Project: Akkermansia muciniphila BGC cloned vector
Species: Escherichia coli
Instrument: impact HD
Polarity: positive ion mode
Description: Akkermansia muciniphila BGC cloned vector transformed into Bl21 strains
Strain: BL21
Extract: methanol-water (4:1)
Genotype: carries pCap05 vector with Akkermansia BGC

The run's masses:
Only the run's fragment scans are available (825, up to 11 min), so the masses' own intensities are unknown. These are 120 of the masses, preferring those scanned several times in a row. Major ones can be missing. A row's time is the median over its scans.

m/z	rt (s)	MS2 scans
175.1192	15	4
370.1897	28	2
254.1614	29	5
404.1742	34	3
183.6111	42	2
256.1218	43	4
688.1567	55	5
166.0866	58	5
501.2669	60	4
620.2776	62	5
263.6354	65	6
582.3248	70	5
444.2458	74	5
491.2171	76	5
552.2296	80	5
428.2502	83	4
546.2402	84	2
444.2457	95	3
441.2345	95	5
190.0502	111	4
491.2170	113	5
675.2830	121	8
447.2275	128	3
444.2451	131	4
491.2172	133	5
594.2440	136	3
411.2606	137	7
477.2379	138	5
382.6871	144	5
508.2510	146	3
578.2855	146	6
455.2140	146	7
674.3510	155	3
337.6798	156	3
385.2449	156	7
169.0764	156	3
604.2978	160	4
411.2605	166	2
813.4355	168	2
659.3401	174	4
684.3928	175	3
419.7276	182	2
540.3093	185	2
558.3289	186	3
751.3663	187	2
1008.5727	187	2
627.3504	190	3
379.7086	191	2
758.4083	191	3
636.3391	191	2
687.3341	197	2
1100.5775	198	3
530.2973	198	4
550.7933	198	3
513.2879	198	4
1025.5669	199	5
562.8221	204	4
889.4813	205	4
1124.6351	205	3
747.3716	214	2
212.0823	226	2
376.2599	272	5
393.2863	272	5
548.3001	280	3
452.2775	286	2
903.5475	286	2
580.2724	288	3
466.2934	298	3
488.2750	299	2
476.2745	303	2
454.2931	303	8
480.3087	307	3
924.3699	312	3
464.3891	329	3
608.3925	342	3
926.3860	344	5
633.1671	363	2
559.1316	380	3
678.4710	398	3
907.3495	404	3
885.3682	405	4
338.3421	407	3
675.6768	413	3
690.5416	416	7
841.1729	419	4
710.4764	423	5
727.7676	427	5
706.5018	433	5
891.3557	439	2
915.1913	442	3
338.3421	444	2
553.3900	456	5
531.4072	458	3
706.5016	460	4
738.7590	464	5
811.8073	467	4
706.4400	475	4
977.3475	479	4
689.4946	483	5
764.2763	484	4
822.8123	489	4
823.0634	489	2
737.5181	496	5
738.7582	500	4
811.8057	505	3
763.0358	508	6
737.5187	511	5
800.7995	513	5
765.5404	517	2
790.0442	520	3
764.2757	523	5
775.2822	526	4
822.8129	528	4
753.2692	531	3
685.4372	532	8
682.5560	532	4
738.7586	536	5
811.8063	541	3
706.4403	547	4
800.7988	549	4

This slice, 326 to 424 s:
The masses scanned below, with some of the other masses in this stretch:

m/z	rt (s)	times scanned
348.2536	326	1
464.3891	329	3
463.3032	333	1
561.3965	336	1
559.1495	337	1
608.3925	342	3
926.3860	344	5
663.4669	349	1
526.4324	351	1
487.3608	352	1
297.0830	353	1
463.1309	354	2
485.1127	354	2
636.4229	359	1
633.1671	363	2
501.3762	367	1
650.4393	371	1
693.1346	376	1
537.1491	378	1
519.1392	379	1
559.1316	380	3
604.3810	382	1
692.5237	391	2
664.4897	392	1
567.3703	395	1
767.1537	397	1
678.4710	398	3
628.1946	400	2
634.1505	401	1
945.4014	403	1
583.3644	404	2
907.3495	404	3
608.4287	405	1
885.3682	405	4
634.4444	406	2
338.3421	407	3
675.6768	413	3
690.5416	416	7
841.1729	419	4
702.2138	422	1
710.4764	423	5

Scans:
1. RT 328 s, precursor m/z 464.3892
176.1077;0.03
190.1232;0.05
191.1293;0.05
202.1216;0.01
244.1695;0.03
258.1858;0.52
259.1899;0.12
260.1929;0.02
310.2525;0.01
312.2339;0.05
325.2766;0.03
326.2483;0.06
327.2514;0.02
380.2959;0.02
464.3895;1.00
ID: Tentative formulas, best first: C32H50NO+ 0.80. If right, neutral C32H49NO, [M+H]+. Under C32H50NO+: fragment formulas: 326.2483 C22H32NO+, 312.2339 C21H30NO+, 258.1858 C17H24NO+.

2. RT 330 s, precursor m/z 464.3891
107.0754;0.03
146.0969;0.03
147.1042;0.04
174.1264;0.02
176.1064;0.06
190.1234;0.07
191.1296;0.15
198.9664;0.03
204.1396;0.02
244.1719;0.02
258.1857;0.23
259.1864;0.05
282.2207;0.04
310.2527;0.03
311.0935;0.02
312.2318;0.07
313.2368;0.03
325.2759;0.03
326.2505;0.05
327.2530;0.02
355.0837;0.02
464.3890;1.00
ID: Low-mass fragments fit 146.0969 C10H12N+.

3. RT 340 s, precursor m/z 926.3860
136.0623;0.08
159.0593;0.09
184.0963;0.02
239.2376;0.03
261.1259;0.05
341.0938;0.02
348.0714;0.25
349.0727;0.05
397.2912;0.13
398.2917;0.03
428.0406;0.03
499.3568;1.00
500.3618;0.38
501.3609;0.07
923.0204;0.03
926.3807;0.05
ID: Fragments: 159.0593 C6H11N2OS+, 136.0623 C5H6N5+. Likely CCCCCCCCCCCCCCCC(=O)SCCNC(=O)CCNC(=O)C(O)C(C)(C)COP(=O)(O)OP(=O)(O)OCC1OC(n2cnc3c(N)ncnc32)C(O)C1O or a close isomer (C37H65N7O14P2S, [M+H]+). Confidence 0.78.

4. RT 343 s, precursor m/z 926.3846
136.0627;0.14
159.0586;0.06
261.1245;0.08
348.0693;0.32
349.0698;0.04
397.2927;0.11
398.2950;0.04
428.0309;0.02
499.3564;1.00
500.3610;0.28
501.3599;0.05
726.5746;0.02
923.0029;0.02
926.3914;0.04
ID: Peaks explained: 159.0586 C6H11N2OS+, 136.0627 C5H6N5+. Likely CCCCCCCCCCCCCCCC(=O)SCCNC(=O)CCNC(=O)C(O)C(C)(C)COP(=O)(O)OP(=O)(O)OCC1OC(n2cnc3c(N)ncnc32)C(O)C1O or a close isomer (C37H65N7O14P2S, [M+H]+). Confidence 0.78. Class: Fatty Acyls.

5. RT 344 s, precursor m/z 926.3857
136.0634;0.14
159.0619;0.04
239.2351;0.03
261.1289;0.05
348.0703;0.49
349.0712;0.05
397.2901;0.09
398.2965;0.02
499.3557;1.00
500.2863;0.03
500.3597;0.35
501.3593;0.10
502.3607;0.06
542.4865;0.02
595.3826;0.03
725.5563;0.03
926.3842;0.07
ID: Likely CCCCCCCCCCCCCCCC(=O)SCCNC(=O)CCNC(=O)C(O)C(C)(C)COP(=O)(O)OP(=O)(O)OCC1OC(n2cnc3c(N)ncnc32)C(O)C1O or a close isomer (C37H65N7O14P2S, [M+H]+). Confidence 0.78. Class: Fatty Acyls.

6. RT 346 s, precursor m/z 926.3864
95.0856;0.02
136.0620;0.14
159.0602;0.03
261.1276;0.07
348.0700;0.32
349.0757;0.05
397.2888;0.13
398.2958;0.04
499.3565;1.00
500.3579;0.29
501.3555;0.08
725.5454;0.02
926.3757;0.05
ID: Likely CCCCCCCCCCCCCCCC(=O)SCCNC(=O)CCNC(=O)C(O)C(C)(C)COP(=O)(O)OP(=O)(O)OCC1OC(n2cnc3c(N)ncnc32)C(O)C1O or a close isomer (C37H65N7O14P2S, [M+H]+). Confidence 0.78. Class: Fatty Acyls.

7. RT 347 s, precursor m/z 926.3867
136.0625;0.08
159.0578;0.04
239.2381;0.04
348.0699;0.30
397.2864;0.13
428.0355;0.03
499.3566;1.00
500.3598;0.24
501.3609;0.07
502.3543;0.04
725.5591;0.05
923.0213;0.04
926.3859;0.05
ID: Likely CCCCCCCCCCCCCCCC(=O)SCCNC(=O)CCNC(=O)C(O)C(C)(C)COP(=O)(O)OP(=O)(O)OCC1OC(n2cnc3c(N)ncnc32)C(O)C1O or a close isomer (C37H65N7O14P2S, [M+H]+). Confidence 0.78.

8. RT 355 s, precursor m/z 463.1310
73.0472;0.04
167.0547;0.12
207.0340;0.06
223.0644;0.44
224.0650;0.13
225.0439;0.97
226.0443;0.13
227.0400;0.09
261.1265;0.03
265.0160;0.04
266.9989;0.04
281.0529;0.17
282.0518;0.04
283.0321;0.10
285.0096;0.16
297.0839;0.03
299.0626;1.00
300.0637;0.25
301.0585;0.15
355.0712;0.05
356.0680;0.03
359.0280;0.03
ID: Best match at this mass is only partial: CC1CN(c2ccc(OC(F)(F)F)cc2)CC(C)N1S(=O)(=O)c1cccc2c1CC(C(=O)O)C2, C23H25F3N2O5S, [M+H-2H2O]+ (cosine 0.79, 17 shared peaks).

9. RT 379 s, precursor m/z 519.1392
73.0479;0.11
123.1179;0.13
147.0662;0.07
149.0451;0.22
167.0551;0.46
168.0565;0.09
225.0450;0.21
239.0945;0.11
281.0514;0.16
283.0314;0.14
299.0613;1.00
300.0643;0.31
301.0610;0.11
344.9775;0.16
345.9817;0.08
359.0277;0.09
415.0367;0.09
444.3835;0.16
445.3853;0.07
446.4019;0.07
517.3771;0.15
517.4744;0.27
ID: Low-mass fragments fit 149.0451 C5H9O5+, 123.1179 C9H15+.

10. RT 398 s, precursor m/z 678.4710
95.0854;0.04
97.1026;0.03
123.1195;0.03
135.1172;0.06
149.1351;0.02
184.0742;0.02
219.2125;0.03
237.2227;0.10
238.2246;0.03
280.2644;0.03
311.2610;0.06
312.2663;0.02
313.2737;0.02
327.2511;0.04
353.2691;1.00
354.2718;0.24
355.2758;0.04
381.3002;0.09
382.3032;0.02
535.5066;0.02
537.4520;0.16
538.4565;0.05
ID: Ion formula probably C35H69NO9P+. This scan alone may not settle the call. Confidence 0.78.

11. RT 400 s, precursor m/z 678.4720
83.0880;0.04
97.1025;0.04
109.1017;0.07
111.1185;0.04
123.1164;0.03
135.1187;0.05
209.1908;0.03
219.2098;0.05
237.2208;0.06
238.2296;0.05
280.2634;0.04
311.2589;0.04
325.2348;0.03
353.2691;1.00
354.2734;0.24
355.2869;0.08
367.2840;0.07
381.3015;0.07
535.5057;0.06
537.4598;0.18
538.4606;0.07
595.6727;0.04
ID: Ion formula probably C35H69NO9P+. This scan alone may not settle the call. Confidence 0.78.

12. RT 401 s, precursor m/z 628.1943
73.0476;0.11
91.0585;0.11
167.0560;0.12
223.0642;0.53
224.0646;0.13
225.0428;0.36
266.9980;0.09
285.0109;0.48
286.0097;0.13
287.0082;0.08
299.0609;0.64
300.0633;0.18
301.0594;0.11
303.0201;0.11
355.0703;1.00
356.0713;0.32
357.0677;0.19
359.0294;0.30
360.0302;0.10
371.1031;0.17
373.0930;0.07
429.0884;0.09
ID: Likely siloxane background ion. Confidence 0.95.

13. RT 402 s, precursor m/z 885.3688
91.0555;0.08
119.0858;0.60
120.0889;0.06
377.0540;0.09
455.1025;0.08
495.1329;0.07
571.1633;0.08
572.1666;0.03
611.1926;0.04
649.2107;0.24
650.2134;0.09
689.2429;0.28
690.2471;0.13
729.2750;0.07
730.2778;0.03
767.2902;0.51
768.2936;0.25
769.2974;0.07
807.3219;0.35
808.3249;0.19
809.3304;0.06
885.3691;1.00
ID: Tentatively CC(C)(c1ccccc1)c1ccc(OP2(=O)OCC3(CO2)COP(=O)(Oc2ccc(C(C)(C)c4ccccc4)cc2C(C)(C)c2ccccc2)OC3)c(C(C)(C)c2ccccc2)c1 (C53H58O8P2, [M+H]+). Confidence 0.55.
Structure candidates for C53H58O8P2 [M+H]+, most likely first: 0.55 CC(C)(c1ccccc1)c1ccc(OP2(=O)OCC3(CO2)COP(=O)(Oc2ccc(C(C)(C)c4ccccc4)cc2C(C)(C)c2ccccc2)OC3)c(C(C)(C)c2ccccc2)c1; 0.45 not listed

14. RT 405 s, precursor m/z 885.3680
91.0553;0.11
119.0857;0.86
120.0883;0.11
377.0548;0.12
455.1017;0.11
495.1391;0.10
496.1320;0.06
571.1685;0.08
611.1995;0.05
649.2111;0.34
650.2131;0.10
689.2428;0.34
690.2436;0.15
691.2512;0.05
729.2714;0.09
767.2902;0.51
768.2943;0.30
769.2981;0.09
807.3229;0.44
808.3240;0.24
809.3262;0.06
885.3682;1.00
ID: Peaks explained: 807.3229 C47H53O8P2+, 767.2902 C44H49O8P2+, 689.2428 C38H43O8P2+, 119.0857 C9H11+. Tentatively CC(C)(c1ccccc1)c1ccc(OP2(=O)OCC3(CO2)COP(=O)(Oc2ccc(C(C)(C)c4ccccc4)cc2C(C)(C)c2ccccc2)OC3)c(C(C)(C)c2ccccc2)c1 (C53H58O8P2, [M+H]+). Confidence 0.55.
Structure candidates for C53H58O8P2 [M+H]+, most likely first: 0.55 CC(C)(c1ccccc1)c1ccc(OP2(=O)OCC3(CO2)COP(=O)(Oc2ccc(C(C)(C)c4ccccc4)cc2C(C)(C)c2ccccc2)OC3)c(C(C)(C)c2ccccc2)c1; 0.45 not listed

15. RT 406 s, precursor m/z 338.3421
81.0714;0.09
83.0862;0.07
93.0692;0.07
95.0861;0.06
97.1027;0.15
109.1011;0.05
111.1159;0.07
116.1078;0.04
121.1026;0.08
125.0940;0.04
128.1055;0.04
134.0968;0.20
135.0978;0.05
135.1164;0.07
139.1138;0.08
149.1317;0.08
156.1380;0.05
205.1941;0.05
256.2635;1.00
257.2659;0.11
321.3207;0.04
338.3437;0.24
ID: Assigned product ions: 256.2635 C16H34NO+, 135.1164 C10H15+, 109.1011 C8H13+, 95.0861 C7H11+, 93.0692 C7H9+, 83.0862 C6H11+. Ion C22H44NO+, likely [M+H]+ of C22H43NO; structure open. Confidence 0.78.

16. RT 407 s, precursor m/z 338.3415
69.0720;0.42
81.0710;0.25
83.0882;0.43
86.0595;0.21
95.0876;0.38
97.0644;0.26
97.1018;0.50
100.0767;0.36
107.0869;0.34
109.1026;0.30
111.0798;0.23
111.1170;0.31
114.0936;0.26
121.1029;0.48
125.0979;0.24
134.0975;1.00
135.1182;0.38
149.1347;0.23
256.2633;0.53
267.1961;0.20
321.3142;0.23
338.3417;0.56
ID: Ion formula C22H44NO+; adduct and structure open. This scan alone may not settle the call.

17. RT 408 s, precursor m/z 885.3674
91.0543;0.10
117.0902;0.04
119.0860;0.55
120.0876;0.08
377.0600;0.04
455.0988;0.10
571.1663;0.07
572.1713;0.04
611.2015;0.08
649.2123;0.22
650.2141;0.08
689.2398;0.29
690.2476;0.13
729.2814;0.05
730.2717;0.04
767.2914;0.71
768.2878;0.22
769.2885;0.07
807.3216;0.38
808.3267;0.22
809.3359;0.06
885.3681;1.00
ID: Peaks explained: 807.3216 C47H53O8P2+, 119.0860 C9H11+. Tentatively CC(C)(c1ccccc1)c1ccc(OP2(=O)OCC3(CO2)COP(=O)(Oc2ccc(C(C)(C)c4ccccc4)cc2C(C)(C)c2ccccc2)OC3)c(C(C)(C)c2ccccc2)c1 (C53H58O8P2, [M+H]+). Confidence 0.55.
Structure candidates for C53H58O8P2 [M+H]+, most likely first: 0.55 CC(C)(c1ccccc1)c1ccc(OP2(=O)OCC3(CO2)COP(=O)(Oc2ccc(C(C)(C)c4ccccc4)cc2C(C)(C)c2ccccc2)OC3)c(C(C)(C)c2ccccc2)c1; 0.45 not listed

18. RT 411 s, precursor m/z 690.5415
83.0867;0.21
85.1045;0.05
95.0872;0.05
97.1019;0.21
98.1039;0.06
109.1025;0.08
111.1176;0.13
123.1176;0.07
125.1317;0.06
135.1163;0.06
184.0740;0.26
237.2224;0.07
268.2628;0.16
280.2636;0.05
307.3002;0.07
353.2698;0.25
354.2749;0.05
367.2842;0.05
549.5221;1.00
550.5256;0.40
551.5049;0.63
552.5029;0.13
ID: Fragment formulas: 551.5049 C35H67O4+, 353.2698 C21H37O4+, 184.0740 C5H15NO4P+, 111.1176 C8H15+, 97.1019 C7H13+, 83.0867 C6H11+. Ion formula C38H77NO7P+; adduct and structure open. Confidence 0.93.

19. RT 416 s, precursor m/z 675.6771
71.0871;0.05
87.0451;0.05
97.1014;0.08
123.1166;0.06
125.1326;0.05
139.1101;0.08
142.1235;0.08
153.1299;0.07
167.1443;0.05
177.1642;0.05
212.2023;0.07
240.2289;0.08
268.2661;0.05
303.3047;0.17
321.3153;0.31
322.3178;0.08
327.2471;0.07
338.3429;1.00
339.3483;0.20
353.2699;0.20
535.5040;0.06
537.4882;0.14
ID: Assigned product ions: 338.3429 C22H44NO+, 321.3153 C22H41O+, 303.3047 C22H39+, 142.1235 C8H16NO+. Ion formula probably C44H87N2O2+. Confidence 0.55.

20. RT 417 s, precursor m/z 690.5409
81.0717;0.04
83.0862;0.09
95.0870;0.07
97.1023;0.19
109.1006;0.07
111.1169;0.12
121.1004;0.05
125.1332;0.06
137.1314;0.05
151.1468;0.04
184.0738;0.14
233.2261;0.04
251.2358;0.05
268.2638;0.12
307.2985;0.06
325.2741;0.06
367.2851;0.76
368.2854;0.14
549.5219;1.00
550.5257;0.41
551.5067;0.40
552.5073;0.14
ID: Fragments: 551.5067 C35H67O4+, 367.2851 C22H39O4+, 184.0738 C5H15NO4P+, 97.1023 C7H13+. Ion formula C38H77NO7P+; adduct and structure open. Confidence 0.93. Class: Glycerophospholipids.

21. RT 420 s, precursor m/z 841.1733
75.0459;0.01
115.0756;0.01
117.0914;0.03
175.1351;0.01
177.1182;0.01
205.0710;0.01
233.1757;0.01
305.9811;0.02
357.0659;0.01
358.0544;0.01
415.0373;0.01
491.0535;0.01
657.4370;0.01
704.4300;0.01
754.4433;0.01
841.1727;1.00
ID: Low-mass fragments fit 117.0914 C6H13O2+, 115.0756 C6H11O2+.

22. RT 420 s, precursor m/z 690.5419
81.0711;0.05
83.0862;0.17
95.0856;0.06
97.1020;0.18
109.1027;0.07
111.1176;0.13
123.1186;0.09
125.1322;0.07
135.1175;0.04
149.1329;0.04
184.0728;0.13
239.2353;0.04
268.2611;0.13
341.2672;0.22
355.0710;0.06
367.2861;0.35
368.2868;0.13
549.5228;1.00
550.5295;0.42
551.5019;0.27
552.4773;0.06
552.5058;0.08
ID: Fragment formulas: 367.2861 C22H39O4+, 125.1322 C9H17+, 111.1176 C8H15+, 97.1020 C7H13+, 95.0856 C7H11+, 83.0862 C6H11+. Ion formula C38H77NO7P+; adduct and structure open.

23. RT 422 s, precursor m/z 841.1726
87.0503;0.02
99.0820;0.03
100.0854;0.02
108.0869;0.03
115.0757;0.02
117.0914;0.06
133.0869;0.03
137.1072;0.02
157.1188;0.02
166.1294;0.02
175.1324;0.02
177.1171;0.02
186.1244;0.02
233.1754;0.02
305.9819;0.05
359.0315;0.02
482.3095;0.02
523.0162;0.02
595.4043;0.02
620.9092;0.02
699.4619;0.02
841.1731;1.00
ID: Low-mass fragments fit 137.1072 C8H13N2+, 133.0869 C6H13O3+, 117.0914 C6H13O2+, 115.0757 C6H11O2+. Possible markers: 133.0869 (polyethylene glycol unit).

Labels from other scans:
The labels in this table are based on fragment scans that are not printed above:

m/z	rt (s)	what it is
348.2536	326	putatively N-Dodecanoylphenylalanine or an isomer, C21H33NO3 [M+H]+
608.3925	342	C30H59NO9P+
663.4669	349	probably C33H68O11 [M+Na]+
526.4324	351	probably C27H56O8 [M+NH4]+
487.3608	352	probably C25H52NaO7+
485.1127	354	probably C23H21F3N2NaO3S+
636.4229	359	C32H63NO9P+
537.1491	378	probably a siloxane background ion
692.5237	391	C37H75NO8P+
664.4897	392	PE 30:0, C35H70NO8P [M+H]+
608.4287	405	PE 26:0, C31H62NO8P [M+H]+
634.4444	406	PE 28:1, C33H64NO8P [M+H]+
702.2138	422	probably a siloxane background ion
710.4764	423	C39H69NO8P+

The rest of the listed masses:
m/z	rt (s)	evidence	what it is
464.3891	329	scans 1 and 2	unknown
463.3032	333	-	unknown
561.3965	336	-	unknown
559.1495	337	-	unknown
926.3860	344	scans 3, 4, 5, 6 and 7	likely CCCCCCCCCCCCCCCC(=O)SCCNC(=O)CCNC(=O)C(O)C(C)(C)COP(=O)(O)OP(=O)(O)OCC1OC(n2cnc3c(N)ncnc32)C(O)C1O or an isomer, C37H65N7O14P2S [M+H]+
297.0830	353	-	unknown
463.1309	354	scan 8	unknown
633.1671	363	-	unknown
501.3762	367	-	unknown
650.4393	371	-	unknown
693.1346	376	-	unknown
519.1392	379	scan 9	unknown
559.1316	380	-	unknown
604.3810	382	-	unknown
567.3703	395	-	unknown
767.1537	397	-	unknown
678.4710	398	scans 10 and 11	tentatively C35H69NO9P+
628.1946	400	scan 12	probably a siloxane background ion
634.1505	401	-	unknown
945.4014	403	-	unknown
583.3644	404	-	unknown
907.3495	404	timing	probably [M+Na]+ of the molecule that gives 885.3682 (C53H58O8P2), usually a lab contaminant
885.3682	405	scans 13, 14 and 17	tentatively CC(C)(c1ccccc1)c1ccc(OP2(=O)OCC3(CO2)COP(=O)(Oc2ccc(C(C)(C)c4ccccc4)cc2C(C)(C)c2ccccc2)OC3)c(C(C)(C)c2ccccc2)c1, C53H58O8P2 [M+H]+, usually a lab contaminant
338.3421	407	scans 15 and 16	probably C22H43NO [M+H]+
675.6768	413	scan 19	tentatively C44H87N2O2+
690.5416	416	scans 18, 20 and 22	C38H77NO7P+
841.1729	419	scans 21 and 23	unknown

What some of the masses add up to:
- At 405 s, 2 masses probably come from one molecule, tentatively CC(C)(c1ccccc1)c1ccc(OP2(=O)OCC3(CO2)COP(=O)(Oc2ccc(C(C)(C)c4ccccc4)cc2C(C)(C)c2ccccc2)OC3)c(C(C)(C)c2ccccc2)c1 (C53H58O8P2), usually a lab contaminant: 885.3682 [M+H]+ and 907.3495 [M+Na]+.